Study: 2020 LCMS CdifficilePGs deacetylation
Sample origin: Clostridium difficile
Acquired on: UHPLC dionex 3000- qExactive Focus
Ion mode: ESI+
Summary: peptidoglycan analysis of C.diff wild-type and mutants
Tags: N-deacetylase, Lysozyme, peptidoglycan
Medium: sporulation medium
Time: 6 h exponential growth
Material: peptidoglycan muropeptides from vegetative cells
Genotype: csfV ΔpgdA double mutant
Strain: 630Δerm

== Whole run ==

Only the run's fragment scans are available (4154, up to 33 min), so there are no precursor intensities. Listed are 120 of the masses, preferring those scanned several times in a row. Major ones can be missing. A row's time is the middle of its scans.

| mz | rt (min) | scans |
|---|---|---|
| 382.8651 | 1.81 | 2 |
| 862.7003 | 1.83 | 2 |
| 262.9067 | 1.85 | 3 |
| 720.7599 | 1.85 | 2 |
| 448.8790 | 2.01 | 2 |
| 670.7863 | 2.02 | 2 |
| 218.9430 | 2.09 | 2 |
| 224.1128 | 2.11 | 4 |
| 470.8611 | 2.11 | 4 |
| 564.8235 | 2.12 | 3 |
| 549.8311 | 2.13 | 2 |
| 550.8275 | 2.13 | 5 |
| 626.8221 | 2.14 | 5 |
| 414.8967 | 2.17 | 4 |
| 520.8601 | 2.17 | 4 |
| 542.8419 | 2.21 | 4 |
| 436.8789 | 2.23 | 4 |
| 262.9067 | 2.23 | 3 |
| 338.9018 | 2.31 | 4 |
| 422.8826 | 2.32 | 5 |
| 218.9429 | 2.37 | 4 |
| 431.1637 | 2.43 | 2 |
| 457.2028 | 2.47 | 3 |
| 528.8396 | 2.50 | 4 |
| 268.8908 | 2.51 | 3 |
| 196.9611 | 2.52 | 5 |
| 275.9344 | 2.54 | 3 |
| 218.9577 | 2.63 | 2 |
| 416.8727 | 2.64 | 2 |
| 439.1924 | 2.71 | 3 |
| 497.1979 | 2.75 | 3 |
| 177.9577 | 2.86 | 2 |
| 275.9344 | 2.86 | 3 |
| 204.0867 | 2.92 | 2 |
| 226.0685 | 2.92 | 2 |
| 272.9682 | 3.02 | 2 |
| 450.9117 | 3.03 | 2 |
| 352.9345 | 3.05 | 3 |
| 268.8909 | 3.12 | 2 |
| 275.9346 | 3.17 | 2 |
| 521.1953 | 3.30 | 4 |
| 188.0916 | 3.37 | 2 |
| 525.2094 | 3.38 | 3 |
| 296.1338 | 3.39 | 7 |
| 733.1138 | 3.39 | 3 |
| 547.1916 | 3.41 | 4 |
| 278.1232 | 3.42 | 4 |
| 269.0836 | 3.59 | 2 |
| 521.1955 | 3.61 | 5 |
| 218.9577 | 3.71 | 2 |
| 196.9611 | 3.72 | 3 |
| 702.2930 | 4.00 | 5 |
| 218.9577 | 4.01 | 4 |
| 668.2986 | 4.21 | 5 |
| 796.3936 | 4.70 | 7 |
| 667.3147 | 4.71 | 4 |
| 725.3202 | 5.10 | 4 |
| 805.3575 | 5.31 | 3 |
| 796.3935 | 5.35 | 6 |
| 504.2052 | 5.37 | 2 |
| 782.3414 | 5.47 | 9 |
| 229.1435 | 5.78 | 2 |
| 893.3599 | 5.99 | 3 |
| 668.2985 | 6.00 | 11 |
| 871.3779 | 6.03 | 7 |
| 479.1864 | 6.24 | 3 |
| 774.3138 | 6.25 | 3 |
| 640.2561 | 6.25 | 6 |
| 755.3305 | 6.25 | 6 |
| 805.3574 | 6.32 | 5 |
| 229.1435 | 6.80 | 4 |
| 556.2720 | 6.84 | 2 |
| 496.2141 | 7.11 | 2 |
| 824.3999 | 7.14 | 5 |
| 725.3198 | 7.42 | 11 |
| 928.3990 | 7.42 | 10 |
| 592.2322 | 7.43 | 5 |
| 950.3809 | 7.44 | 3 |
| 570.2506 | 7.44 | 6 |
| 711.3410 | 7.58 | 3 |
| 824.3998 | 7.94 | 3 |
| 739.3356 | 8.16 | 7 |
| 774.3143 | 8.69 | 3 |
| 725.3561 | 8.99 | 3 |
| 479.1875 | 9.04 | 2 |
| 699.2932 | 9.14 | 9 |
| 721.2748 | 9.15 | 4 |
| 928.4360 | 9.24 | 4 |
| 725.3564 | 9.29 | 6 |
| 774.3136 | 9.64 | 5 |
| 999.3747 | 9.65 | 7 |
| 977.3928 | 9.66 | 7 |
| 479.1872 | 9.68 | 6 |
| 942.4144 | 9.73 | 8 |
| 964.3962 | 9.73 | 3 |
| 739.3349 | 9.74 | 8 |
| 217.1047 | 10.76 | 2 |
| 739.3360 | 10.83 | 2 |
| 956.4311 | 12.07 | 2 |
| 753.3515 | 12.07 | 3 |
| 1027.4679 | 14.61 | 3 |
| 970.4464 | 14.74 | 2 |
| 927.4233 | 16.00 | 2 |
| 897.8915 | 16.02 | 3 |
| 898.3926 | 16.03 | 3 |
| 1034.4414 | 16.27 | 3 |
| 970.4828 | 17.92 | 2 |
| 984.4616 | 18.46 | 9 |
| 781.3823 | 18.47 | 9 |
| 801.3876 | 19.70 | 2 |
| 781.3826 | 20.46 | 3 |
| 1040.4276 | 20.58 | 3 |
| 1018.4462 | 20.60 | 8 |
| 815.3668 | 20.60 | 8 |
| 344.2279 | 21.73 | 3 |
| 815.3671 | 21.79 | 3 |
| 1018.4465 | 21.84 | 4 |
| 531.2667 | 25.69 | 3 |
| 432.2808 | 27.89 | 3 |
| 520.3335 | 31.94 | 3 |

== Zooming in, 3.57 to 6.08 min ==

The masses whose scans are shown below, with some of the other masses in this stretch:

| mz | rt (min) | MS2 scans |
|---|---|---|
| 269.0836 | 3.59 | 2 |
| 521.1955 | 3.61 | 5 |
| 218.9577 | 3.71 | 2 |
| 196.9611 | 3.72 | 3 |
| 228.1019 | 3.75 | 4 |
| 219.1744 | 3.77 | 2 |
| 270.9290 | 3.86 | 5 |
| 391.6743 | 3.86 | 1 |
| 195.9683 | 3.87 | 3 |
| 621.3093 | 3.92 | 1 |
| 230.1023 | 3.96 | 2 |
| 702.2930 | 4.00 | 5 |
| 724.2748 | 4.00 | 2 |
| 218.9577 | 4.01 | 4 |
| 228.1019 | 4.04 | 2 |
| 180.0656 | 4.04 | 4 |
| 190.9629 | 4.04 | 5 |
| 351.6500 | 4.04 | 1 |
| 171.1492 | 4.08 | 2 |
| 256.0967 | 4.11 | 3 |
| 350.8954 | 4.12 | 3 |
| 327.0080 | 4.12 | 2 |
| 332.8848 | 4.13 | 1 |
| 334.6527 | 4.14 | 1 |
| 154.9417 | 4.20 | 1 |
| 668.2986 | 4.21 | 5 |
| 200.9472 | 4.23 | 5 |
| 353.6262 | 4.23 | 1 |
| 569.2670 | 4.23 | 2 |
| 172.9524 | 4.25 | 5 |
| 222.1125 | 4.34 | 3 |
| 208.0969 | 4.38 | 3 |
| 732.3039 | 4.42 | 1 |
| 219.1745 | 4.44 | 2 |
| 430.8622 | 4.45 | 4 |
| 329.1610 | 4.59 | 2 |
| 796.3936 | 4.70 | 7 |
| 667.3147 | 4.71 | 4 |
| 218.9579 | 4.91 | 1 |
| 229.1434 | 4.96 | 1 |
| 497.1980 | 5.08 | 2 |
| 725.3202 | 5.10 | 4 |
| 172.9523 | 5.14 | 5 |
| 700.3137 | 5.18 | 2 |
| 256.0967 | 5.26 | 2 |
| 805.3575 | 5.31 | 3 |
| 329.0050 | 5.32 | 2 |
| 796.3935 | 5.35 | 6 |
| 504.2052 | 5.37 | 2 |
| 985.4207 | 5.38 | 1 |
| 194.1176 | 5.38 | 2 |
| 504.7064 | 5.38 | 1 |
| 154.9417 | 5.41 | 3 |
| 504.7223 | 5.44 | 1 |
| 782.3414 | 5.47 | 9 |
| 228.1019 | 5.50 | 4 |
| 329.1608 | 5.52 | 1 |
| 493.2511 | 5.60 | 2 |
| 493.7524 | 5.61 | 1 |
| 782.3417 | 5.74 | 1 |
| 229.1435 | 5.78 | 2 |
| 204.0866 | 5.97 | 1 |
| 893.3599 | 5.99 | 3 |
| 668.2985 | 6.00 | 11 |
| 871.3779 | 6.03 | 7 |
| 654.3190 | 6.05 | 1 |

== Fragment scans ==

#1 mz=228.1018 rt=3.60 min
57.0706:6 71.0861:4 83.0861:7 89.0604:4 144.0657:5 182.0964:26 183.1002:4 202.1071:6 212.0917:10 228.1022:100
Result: Likely formula C14H13NO2 ([M+H]+, ion C14H14NO2+).

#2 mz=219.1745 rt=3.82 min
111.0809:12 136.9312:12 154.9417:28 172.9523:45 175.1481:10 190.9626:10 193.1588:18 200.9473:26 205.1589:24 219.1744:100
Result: The ion is C15H23O+.

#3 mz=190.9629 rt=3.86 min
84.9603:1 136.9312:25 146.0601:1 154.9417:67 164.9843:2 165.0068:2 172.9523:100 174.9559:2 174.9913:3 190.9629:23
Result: Likely inorganic or metal-containing ion. Estimated probability 0.80.

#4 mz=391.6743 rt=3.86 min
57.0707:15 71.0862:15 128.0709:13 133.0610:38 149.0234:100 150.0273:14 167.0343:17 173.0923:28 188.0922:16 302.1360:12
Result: By mass alone: 173.0923 C7H13N2O3+, 128.0709 C6H10NO2+, 71.0862 C5H11+.

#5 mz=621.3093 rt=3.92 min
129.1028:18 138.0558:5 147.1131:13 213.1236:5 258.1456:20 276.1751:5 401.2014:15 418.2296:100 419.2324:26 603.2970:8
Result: By mass alone: 147.1131 C6H15N2O2+, 129.1028 C6H13N2O+.

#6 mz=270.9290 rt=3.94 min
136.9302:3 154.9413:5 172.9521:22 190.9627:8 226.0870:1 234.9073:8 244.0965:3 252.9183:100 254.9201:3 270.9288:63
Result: Likely inorganic or metal-containing ion. Estimated probability 0.80.

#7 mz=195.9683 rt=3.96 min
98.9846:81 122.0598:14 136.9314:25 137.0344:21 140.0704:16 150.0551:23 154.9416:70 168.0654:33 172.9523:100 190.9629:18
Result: Not annotated.

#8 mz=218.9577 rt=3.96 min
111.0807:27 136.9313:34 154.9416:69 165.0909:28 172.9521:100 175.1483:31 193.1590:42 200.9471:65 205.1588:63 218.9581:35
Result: No confident match or formula.

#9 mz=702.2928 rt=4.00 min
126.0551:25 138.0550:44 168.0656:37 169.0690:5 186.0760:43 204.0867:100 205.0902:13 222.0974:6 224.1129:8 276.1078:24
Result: By mass alone: 168.0656 C8H10NO3+, 138.0550 C7H8NO2+, 126.0551 C6H8NO2+.

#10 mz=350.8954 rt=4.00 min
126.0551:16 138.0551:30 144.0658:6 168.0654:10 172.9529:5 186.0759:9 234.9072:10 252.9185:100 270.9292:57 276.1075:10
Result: Likely inorganic or metal-containing ion. A better scan would help confirm this. Estimated probability 0.78.

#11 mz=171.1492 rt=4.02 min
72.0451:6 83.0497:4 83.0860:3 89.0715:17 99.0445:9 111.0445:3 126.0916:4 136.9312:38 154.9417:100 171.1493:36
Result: By mass alone: 89.0715 C3H9N2O+, 72.0451 C3H6NO+.

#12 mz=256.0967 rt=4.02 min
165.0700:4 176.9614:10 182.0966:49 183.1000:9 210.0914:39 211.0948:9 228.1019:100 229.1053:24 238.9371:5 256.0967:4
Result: Ion formula probably C15H14NO3+. Estimated probability 0.77.
Annotated peaks: 256.0967 = C15H14NO3+ precursor | 228.1019 = C14H14NO2+ (loss of CO) | 210.0914 = C14H12NO+ (loss of CH2O2) | 182.0966 = C13H12N+ (loss of C2H2O3)

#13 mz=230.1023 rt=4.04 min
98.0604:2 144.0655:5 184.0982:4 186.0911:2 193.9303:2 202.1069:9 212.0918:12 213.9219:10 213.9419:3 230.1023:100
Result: Mass differences fit CO to 202.1069. By mass alone: 144.0655 C6H10NO3+, 98.0604 C5H8NO+.

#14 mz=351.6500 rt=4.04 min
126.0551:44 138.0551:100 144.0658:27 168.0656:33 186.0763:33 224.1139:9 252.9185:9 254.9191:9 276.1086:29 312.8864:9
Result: By mass alone: 144.0658 C6H10NO3+, 138.0551 C7H8NO2+, 126.0551 C6H8NO2+.

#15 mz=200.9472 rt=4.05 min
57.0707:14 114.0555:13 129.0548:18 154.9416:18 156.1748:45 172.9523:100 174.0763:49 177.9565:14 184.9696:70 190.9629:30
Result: Unknown.

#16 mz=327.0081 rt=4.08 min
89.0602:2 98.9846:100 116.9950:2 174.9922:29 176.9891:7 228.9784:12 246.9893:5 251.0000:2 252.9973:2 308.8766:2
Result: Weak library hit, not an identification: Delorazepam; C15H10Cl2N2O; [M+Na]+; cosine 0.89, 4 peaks.

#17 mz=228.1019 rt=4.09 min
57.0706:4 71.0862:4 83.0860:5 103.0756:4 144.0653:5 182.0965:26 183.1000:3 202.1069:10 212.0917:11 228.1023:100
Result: Likely formula C14H13NO2 ([M+H]+, ion C14H14NO2+).

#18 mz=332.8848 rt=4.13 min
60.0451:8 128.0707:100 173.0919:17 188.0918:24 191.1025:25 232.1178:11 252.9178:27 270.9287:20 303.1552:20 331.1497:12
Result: Likely inorganic or metal-containing ion. A better scan would help confirm this. Estimated probability 0.78.

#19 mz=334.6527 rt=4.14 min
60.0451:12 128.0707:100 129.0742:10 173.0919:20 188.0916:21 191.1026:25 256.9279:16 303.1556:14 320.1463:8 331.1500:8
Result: By mass alone: 128.0707 C6H10NO2+.

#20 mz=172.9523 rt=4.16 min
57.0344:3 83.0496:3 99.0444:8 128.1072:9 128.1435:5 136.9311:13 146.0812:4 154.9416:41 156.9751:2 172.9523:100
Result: Mass differences fit H2O to 154.9416, 2 H2O to 136.9311.

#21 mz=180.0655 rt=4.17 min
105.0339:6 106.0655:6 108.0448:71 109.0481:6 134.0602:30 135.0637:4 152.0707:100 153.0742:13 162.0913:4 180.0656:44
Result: Likely formula C9H9NO3 ([M+H]+, ion C9H10NO3+). Estimated probability 0.90.
Annotated peaks: 180.0656 = C9H10NO3+ precursor | 152.0707 = C8H10NO2+ (loss of CO) | 134.0602 = C8H8NO+ (loss of CH2O2) | 108.0448 = C6H6NO+ (loss of C3H4O2) | 106.0655 = C7H8N+ (loss of C2H2O3) | 105.0339 = C7H5O+ (loss of C2H5NO2)

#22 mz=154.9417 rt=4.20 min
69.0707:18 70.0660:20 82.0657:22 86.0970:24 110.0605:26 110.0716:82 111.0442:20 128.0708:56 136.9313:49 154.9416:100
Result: No confident match or formula.

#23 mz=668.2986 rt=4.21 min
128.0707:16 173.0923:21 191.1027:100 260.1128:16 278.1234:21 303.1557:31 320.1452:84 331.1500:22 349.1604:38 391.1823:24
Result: By mass alone: 173.0923 C7H13N2O3+, 128.0707 C6H10NO2+.

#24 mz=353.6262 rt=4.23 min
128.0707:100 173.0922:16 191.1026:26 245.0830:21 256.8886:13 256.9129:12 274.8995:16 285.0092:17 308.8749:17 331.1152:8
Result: By mass alone: 128.0707 C6H10NO2+.

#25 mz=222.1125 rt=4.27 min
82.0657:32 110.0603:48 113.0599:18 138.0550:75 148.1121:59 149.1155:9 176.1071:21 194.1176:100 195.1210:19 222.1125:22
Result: Likely formula C12H15NO3 ([M+H]+, ion C12H16NO3+). Estimated probability 0.82.
Annotated peaks: 222.1125 = C12H16NO3+ precursor | 194.1176 = C11H16NO2+ (loss of CO) | 176.1071 = C11H14NO+ (loss of CH2O2) | 148.1121 = C10H14N+ (loss of C2H2O3) | 138.0550 = C7H8NO2+ (loss of C5H8O) | 113.0599 = C6H9O2+ | 110.0603 = C6H8NO+ | 82.0657 = C5H8N+

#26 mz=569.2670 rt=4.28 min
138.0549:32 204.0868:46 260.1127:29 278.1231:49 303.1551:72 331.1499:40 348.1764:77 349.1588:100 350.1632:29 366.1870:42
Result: By mass alone: 138.0549 C7H8NO2+.

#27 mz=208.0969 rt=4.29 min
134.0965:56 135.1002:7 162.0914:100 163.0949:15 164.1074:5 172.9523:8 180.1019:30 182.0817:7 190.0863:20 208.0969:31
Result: Likely formula C11H13NO3 ([M+H]+, ion C11H14NO3+). Estimated probability 0.77.
Annotated peaks: 208.0969 = C11H14NO3+ precursor | 190.0863 = C11H12NO2+ (loss of H2O) | 182.0817 = C9H12NO3+ (loss of C2H2) | 180.1019 = C10H14NO2+ (loss of CO) | 164.1074 = C10H14NO+ (loss of CO2) | 162.0914 = C10H12NO+ (loss of CH2O2) | 134.0965 = C9H12N+ (loss of C2H2O3)

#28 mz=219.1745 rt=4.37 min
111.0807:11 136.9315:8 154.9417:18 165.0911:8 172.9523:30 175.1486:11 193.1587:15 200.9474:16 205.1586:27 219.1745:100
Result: The ion is C15H23O+.

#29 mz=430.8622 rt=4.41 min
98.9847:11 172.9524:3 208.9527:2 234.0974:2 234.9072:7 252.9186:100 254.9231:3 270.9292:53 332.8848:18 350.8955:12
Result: Likely inorganic or metal-containing ion. Estimated probability 0.80.

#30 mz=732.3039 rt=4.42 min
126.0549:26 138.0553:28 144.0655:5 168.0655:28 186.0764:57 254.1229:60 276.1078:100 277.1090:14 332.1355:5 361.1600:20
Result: Formula candidates: C33H51NO15P+ 0.15. By mass alone: 168.0655 C8H10NO3+, 144.0655 C6H10NO3+, 138.0553 C7H8NO2+, 126.0549 C6H8NO2+.

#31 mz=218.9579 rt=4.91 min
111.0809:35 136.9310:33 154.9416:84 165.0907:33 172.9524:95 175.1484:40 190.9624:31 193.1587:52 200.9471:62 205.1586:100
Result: Mass differences fit CO to 190.9624.

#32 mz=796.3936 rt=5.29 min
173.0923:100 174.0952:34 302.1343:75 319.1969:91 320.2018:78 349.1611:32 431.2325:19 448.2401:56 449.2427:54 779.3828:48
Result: By mass alone: 173.0923 C7H13N2O3+.

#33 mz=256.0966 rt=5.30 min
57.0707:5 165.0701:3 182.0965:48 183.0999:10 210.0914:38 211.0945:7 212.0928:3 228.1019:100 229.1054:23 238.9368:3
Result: Ion formula probably C15H14NO3+. Estimated probability 0.77.
Annotated peaks: 228.1019 = C14H14NO2+ (loss of CO) | 210.0914 = C14H12NO+ (loss of CH2O2) | 182.0965 = C13H12N+ (loss of C2H2O3)

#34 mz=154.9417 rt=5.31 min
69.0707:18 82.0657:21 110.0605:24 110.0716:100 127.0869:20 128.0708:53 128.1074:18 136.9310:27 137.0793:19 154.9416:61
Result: Mass differences fit H2O to 136.9310.

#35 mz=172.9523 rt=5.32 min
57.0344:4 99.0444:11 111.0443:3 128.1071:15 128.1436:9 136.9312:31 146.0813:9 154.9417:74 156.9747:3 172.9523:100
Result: Mass differences fit H2O to 154.9417.

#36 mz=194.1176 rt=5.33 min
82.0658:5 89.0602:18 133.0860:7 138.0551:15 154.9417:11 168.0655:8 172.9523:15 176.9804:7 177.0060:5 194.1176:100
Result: Likely formula C11H15NO2 ([M+H]+, ion C11H16NO2+).

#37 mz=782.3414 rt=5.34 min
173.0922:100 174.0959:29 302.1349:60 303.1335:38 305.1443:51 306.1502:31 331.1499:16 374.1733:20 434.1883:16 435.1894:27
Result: By mass alone: 173.0922 C7H13N2O3+.

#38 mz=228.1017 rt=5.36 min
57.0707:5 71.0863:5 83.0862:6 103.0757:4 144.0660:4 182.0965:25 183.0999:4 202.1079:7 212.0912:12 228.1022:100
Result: Likely formula C14H13NO2 ([M+H]+, ion C14H14NO2+).

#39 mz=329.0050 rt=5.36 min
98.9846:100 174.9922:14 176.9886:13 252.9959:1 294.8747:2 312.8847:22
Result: Tentatively sultiame, NS(=O)(=O)c1ccc(N2CCCCS2(=O)=O)cc1 or a related isomer (C10H14N2O4S2, [M+K]+). Estimated probability 0.65.
Annotated peaks: 176.9886 = C6H6KN2S+ | 98.9846 = C2H4KO2+
Ranked candidates for C10H14N2O4S2 [M+K]+: sultiame, NS(=O)(=O)c1ccc(N2CCCCS2(=O)=O)cc1 (0.49) | other (0.51)

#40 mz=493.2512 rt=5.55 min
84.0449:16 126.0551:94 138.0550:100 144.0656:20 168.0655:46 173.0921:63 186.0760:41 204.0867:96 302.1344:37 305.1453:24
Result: By mass alone: 173.0921 C7H13N2O3+, 168.0655 C8H10NO3+, 144.0656 C6H10NO3+, 138.0550 C7H8NO2+, 126.0551 C6H8NO2+, 84.0449 C4H6NO+.

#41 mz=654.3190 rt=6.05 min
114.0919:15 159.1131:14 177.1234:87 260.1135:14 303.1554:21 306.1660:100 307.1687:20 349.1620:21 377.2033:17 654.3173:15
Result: Formula candidates: C33H44N5O9+ 0.17. By mass alone: 159.1131 C7H15N2O2+, 114.0919 C6H12NO+.

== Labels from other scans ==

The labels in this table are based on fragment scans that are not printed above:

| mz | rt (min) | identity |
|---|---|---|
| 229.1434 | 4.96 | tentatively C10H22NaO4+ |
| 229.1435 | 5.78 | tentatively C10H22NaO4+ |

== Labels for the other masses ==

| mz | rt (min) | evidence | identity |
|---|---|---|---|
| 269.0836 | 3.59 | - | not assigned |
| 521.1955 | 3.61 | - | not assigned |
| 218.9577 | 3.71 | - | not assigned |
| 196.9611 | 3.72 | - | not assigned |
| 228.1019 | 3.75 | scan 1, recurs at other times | probably C14H13NO2 [M+H]+ (perhaps background, or a peak's tail) |
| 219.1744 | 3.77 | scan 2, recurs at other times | probably C15H23O+ (perhaps background, or a peak's tail) |
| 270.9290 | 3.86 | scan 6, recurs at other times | probably an inorganic or metal-containing ion (perhaps background, or a peak's tail) |
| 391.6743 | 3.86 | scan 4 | not assigned |
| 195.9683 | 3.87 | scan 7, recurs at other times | not assigned (perhaps background, or a peak's tail) |
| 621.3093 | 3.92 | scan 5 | not assigned |
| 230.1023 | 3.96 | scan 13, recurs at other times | not assigned (perhaps background, or a peak's tail) |
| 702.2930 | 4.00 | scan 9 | not assigned |
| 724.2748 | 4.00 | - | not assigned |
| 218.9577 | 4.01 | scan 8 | not assigned |
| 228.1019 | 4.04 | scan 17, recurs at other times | probably C14H13NO2 [M+H]+ (perhaps background, or a peak's tail) |
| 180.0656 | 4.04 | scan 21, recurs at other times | probably C9H9NO3 [M+H]+ (perhaps background, or a peak's tail) |
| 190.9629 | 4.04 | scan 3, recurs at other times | probably an inorganic or metal-containing ion (perhaps background, or a peak's tail) |
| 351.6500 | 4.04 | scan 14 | not assigned |
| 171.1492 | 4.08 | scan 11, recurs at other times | not assigned (perhaps background, or a peak's tail) |
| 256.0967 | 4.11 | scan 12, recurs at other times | tentatively C15H14NO3+ (perhaps background, or a peak's tail) |
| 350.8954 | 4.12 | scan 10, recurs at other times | probably an inorganic or metal-containing ion (perhaps background, or a peak's tail) |
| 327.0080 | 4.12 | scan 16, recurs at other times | not assigned (perhaps background, or a peak's tail) |
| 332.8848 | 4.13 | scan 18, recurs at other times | probably an inorganic or metal-containing ion (perhaps background, or a peak's tail) |
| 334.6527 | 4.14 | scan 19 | not assigned |
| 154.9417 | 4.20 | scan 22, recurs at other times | not assigned (perhaps background, or a peak's tail) |
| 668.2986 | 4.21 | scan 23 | not assigned |
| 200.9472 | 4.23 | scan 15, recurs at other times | not assigned (perhaps background, or a peak's tail) |
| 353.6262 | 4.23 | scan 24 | not assigned |
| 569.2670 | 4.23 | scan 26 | not assigned |
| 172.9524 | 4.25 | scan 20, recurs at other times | not assigned (perhaps background, or a peak's tail) |
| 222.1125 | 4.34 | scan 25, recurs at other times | probably C12H15NO3 [M+H]+ (perhaps background, or a peak's tail) |
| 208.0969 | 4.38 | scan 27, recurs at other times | probably C11H13NO3 [M+H]+ (perhaps background, or a peak's tail) |
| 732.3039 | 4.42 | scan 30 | not assigned |
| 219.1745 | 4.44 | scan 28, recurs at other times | probably C15H23O+ (perhaps background, or a peak's tail) |
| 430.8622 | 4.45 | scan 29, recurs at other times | probably an inorganic or metal-containing ion (perhaps background, or a peak's tail) |
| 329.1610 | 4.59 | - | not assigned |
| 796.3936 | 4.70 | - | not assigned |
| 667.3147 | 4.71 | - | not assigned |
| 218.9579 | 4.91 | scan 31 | not assigned |
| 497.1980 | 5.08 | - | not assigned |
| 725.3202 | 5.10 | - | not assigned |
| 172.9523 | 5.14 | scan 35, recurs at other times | not assigned (perhaps background, or a peak's tail) |
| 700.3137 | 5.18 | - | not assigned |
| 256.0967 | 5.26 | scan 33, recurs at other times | tentatively C15H14NO3+ (perhaps background, or a peak's tail) |
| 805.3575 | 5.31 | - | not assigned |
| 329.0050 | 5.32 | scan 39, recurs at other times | tentatively sultiame or an isomer, C10H14N2O4S2 [M+K]+ (perhaps background, or a peak's tail) |
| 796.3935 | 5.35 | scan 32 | not assigned |
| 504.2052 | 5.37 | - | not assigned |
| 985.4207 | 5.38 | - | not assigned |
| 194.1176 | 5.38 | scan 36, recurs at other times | probably C11H15NO2 [M+H]+ (perhaps background, or a peak's tail) |
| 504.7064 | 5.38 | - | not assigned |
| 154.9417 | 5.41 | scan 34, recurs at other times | not assigned (perhaps background, or a peak's tail) |
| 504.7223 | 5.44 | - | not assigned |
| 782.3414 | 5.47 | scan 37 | not assigned |
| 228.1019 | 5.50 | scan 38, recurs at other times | probably C14H13NO2 [M+H]+ (perhaps background, or a peak's tail) |
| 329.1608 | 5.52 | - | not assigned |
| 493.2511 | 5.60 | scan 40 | not assigned |
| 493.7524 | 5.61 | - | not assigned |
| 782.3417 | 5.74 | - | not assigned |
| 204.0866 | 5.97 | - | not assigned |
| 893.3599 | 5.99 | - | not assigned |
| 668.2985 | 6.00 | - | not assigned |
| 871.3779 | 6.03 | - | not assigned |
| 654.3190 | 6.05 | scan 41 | not assigned |